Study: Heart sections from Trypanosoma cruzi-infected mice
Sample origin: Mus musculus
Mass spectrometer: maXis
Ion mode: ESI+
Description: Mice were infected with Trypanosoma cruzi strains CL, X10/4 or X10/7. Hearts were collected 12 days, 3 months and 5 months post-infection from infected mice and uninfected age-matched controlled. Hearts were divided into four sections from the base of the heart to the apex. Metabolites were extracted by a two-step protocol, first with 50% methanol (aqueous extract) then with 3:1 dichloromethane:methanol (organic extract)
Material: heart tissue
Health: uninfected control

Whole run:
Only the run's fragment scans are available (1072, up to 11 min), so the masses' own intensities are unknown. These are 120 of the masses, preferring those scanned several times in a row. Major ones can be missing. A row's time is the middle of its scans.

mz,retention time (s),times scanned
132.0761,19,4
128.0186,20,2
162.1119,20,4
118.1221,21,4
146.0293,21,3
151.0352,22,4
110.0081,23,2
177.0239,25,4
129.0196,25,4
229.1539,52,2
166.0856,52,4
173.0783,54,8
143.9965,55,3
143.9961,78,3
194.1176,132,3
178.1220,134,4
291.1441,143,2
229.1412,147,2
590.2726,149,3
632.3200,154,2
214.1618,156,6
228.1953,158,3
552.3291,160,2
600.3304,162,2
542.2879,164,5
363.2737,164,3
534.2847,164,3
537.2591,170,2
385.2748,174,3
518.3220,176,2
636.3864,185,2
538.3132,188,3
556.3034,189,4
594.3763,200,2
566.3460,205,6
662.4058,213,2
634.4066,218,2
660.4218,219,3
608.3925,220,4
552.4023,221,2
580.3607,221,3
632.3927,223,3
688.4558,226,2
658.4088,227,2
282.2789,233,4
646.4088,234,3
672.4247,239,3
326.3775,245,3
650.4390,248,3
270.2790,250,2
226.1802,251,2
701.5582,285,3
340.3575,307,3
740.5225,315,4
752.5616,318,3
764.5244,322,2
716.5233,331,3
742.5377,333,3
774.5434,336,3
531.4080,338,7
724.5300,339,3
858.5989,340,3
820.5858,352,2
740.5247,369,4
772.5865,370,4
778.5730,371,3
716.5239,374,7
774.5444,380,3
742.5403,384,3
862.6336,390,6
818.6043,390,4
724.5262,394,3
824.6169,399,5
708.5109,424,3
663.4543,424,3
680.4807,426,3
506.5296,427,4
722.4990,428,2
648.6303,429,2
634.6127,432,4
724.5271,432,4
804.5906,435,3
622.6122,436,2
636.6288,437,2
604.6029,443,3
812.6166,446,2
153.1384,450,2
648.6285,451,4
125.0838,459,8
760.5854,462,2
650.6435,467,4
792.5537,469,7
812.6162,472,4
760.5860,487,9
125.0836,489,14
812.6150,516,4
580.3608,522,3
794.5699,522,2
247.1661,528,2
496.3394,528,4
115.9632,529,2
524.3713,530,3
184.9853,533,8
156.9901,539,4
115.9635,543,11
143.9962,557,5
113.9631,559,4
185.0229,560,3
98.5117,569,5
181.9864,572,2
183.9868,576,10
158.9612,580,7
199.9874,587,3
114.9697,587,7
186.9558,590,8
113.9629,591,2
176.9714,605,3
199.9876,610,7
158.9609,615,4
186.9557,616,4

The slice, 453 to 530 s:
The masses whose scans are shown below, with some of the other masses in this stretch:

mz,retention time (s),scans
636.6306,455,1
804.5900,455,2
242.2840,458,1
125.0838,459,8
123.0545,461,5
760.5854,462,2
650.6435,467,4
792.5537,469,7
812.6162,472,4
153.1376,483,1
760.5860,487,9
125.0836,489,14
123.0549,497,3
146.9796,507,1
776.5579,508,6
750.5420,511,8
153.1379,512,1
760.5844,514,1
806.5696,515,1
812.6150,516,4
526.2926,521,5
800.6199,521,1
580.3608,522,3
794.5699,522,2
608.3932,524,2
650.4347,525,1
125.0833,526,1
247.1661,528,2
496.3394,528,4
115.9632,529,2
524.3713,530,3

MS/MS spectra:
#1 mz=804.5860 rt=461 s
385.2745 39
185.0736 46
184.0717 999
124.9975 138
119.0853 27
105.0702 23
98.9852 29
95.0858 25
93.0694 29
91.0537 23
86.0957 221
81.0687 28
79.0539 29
Ion formula probably C47H83NO7P+.
Fragment ions: 86.0957 C5H12N+

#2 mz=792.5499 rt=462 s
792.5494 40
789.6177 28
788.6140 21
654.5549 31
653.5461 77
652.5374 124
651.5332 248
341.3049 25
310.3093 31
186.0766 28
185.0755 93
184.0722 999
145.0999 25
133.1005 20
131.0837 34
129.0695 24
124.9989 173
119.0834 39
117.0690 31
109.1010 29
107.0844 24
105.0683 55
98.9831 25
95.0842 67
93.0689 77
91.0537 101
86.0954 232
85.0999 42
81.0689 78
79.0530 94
Ion formula C45H79NO8P+; adduct and structure open. A better scan would help confirm this.
Fragment ions: 79.0530 C6H7+; 81.0689 C6H9+; 85.0999 C6H13+; 86.0954 C5H12N+; 91.0537 C7H7+; 93.0689 C7H9+; 95.0842 C7H11+; 105.0683 C8H9+; 651.5332 C43H71O4+ loss of C2H8NO4P; 653.5461 C43H73O4+ loss of C2H6NO4P; 792.5494 C45H79NO8P+ precursor

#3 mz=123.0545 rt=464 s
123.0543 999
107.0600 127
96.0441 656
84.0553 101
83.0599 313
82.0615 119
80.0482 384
Tentatively Nicotinamide, NC(=O)c1cccnc1 (C6H6N2O, [M+H]+). A better scan would help confirm this.
Possible structures for C6H6N2O [M+H]+ (probability): Nicotinamide, NC(=O)c1cccnc1: 0.57; something else: 0.43
Fragment ions: 80.0482 C5H6N+ loss of HNCO; 96.0441 C5H6NO+ loss of HCN; 123.0543 C6H7N2O+ precursor

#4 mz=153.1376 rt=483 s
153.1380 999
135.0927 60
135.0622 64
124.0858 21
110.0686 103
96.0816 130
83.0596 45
Ion formula probably C9H17N2+.

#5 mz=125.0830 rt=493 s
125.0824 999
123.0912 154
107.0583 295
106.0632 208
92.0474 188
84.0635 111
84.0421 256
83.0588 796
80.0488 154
Ion formula probably C5H9N4+. The call may need more than this one scan.

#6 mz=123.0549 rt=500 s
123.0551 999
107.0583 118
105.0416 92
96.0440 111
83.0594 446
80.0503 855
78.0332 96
Ion formula probably C6H7N2O+. A better scan would help confirm this.

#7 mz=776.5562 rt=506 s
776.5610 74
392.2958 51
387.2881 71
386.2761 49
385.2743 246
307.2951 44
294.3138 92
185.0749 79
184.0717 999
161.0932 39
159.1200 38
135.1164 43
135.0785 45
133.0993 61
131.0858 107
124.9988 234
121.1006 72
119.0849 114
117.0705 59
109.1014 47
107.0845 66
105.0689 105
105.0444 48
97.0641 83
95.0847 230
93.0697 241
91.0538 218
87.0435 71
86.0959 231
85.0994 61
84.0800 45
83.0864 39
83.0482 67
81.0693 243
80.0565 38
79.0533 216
Ion formula C45H79NO7P+; adduct and structure open. Likely class: Glycerophospholipids.
Fragment ions: 79.0533 C6H7+; 81.0693 C6H9+; 83.0482 C5H7O+; 84.0800 C5H10N+; 86.0959 C5H12N+; 87.0435 C4H7O2+; 91.0538 C7H7+; 93.0697 C7H9+; 95.0847 C7H11+; 97.0641 C6H9O+; 105.0689 C8H9+; 107.0845 C8H11+; 109.1014 C8H13+; 119.0849 C9H11+; 121.1006 C9H13+; 131.0858 C10H11+; 133.0993 C10H13+; 135.1164 C10H15+; 294.3138 C20H40N+; 387.2881 C25H39O3+; 776.5610 C45H79NO7P+ precursor

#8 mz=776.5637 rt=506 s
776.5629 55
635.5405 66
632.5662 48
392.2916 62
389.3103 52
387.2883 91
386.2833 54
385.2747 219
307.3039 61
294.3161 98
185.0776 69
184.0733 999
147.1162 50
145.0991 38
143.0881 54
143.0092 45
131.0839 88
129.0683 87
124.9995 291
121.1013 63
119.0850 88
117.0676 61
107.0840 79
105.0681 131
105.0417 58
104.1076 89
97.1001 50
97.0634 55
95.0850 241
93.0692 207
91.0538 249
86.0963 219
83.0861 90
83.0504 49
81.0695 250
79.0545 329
Ion formula C45H79NO7P+; adduct and structure open.
Fragment ions: 79.0545 C6H7+; 81.0695 C6H9+; 83.0861 C6H11+; 86.0963 C5H12N+; 91.0538 C7H7+; 93.0692 C7H9+; 95.0850 C7H11+; 97.0634 C6H9O+; 97.1001 C7H13+; 104.1076 C5H14NO+; 107.0840 C8H11+; 119.0850 C9H11+; 121.1013 C9H13+; 129.0683 C10H9+; 131.0839 C10H11+; 143.0092 C2H8O5P+; 147.1162 C11H15+; 294.3161 C20H40N+; 386.2833 C28H36N+; 387.2883 C25H39O3+; 635.5405 C43H71O3+ loss of C2H8NO4P; 776.5629 C45H79NO7P+ precursor

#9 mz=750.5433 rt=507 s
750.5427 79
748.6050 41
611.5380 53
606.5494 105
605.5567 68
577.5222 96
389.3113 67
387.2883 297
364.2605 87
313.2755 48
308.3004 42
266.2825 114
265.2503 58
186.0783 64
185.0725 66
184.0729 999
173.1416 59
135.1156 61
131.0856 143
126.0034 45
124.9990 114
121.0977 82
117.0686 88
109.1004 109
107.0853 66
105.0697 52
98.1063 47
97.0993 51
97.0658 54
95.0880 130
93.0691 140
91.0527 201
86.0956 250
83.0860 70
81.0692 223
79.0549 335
Ion formula probably C43H77NO7P+.
Fragment ions: 79.0549 C6H7+; 81.0692 C6H9+; 83.0860 C6H11+; 86.0956 C5H12N+; 91.0527 C7H7+; 93.0691 C7H9+; 105.0697 C8H9+; 107.0853 C8H11+; 109.1004 C8H13+; 117.0686 C9H9+; 131.0856 C10H11+; 135.1156 C10H15+; 265.2503 C18H33O+; 266.2825 C18H36N+; 387.2883 C25H39O3+; 611.5380 C41H71O3+ loss of C2H6NO4P; 750.5427 C43H77NO7P+ precursor

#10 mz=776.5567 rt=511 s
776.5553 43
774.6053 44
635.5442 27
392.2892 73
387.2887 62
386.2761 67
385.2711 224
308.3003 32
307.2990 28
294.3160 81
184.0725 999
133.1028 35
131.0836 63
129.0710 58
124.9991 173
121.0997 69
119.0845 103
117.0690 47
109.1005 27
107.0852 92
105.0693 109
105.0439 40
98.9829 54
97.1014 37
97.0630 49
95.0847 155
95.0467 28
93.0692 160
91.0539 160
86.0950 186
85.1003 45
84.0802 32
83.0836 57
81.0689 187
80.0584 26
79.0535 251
Ion formula C45H79NO7P+; adduct and structure open.
Fragment ions: 79.0535 C6H7+; 81.0689 C6H9+; 85.1003 C6H13+; 86.0950 C5H12N+; 91.0539 C7H7+; 93.0692 C7H9+; 95.0847 C7H11+; 98.9829 H4O4P+; 105.0693 C8H9+; 107.0852 C8H11+; 117.0690 C9H9+; 119.0845 C9H11+; 121.0997 C9H13+; 131.0836 C10H11+; 294.3160 C20H40N+; 387.2887 C25H39O3+; 392.2892 C20H43NO4P+; 776.5553 C45H79NO7P+ precursor

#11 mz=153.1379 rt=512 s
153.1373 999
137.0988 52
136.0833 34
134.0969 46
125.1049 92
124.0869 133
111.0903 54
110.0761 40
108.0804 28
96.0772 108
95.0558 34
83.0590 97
Ion formula C9H17N2+; adduct and structure open.

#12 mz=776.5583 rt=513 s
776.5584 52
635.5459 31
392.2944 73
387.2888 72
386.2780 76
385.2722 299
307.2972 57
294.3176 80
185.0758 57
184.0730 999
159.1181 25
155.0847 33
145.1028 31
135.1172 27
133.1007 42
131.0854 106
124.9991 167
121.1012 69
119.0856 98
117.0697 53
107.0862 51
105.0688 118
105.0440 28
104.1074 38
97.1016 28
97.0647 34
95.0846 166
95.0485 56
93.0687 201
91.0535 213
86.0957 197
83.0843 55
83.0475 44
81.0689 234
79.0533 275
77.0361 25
Ion formula C45H79NO7P+; adduct and structure open.
Fragment ions: 79.0533 C6H7+; 81.0689 C6H9+; 83.0843 C6H11+; 86.0957 C5H12N+; 91.0535 C7H7+; 93.0687 C7H9+; 95.0485 C6H7O+; 95.0846 C7H11+; 105.0688 C8H9+; 117.0697 C9H9+; 119.0856 C9H11+; 121.1012 C9H13+; 131.0854 C10H11+; 133.1007 C10H13+; 307.2972 C21H39O+; 387.2888 C25H39O3+; 392.2944 C27H38NO+; 776.5584 C45H79NO7P+ precursor

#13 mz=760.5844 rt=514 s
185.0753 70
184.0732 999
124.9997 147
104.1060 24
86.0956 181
[M+H]+ of PC 34:1, C42H82NO8P (rule-based lipid annotation). Sum composition; the individual chains are not resolved.
Fragment ions: 86.0956 C5H12N+

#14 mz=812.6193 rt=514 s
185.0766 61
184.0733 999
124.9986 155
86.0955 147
Lipid: PC 38:3 (C46H86NO8P, [M+H]+). Only the total of carbons and double bonds is known.
Fragment ions: 86.0955 C5H12N+

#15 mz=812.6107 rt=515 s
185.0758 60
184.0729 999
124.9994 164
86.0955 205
PC 38:3, C46H86NO8P, [M+H]+; phosphatidylcholine by its class-specific fragments. Only the total of carbons and double bonds is known.
Fragment ions: 86.0955 C5H12N+

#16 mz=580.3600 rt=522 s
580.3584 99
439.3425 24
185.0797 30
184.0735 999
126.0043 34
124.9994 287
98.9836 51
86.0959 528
C28H55NO9P+; most likely C28H54NO9P as [M+H]+. No structure assigned.
Fragment ions: 86.0959 C5H12N+; 98.9836 H4O4P+; 580.3584 C28H55NO9P+ precursor

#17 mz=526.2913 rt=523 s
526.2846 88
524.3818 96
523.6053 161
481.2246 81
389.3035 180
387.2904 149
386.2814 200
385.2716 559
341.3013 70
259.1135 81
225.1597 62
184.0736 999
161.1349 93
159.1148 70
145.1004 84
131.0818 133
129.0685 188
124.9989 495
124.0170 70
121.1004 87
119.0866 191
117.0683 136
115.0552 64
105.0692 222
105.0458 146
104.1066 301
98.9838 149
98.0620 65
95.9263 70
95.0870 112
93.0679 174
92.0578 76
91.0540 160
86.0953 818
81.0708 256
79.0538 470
Ion formula probably C27H45NO7P+.
Fragment ions: 79.0538 C6H7+; 86.0953 C5H12N+; 91.0540 C7H7+; 98.9838 H4O4P+; 104.1066 C5H14NO+; 105.0692 C8H9+; 117.0683 C9H9+; 121.1004 C9H13+; 129.0685 C10H9+; 145.1004 C11H13+; 159.1148 C12H15+; 225.1597 C10H26O3P+; 341.3013 C21H41O3+ loss of C6H4NO4P; 385.2716 C25H37O3+ loss of C2H8NO4P; 386.2814 C21H41NO3P+ loss of C6H4O4; 389.3035 C25H41O3+ loss of C2H4NO4P; 526.2846 C27H45NO7P+ precursor

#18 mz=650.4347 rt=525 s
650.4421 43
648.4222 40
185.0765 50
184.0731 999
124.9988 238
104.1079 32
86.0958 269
Likely the lipid PC 25:1;O (C33H65NO9P, [M]+).
Fragment ions: 86.0958 C5H12N+; 650.4421 C33H65NO9P+ precursor

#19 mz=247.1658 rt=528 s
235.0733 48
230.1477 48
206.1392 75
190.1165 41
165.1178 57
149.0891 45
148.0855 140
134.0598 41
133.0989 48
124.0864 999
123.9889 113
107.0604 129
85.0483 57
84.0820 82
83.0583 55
Ion formula C12H19N6+; adduct and structure open. A better scan would help confirm this.
Fragment ions: 107.0604 C6H7N2+ loss of C6H12N4; 124.0864 C6H10N3+ loss of C6H9N3; 148.0855 C8H10N3+ loss of C4H9N3; 206.1392 C10H16N5+ loss of C2H3N

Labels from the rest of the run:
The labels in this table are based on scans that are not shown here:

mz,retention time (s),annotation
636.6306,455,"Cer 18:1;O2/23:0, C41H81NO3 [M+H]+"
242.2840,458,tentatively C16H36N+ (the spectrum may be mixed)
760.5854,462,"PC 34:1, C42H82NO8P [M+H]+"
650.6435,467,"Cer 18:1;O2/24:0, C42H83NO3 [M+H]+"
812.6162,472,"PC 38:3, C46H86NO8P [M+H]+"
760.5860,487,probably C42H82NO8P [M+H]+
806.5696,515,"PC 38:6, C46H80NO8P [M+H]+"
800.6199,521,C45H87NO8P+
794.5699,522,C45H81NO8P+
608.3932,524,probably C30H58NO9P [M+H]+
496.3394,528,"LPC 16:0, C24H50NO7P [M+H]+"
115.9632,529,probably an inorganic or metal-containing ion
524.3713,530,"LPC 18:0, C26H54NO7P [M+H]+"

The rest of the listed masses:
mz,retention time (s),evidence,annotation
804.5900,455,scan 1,tentatively C47H83NO7P+
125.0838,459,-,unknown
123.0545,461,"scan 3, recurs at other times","tentatively Nicotinamide, C6H6N2O [M+H]+ (perhaps background, or a peak's tail)"
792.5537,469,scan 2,probably C45H79NO8P+
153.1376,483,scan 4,tentatively C9H17N2+
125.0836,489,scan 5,tentatively C5H9N4+
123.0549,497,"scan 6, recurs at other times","tentatively C6H7N2O+ (perhaps background, or a peak's tail)"
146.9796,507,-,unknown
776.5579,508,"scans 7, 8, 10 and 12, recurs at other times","C45H79NO7P+ (perhaps background, or a peak's tail)"
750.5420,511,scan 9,tentatively C43H77NO7P+
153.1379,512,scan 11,probably C9H17N2+
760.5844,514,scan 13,"PC 34:1, C42H82NO8P [M+H]+"
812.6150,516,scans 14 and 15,"PC 38:3, C46H86NO8P [M+H]+"
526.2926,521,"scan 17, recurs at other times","tentatively C27H45NO7P+ (perhaps background, or a peak's tail)"
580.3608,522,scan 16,probably C28H54NO9P [M+H]+
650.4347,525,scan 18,"likely PC 25:1;O, C33H65NO9P [M]+"
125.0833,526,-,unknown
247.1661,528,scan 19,probably C12H19N6+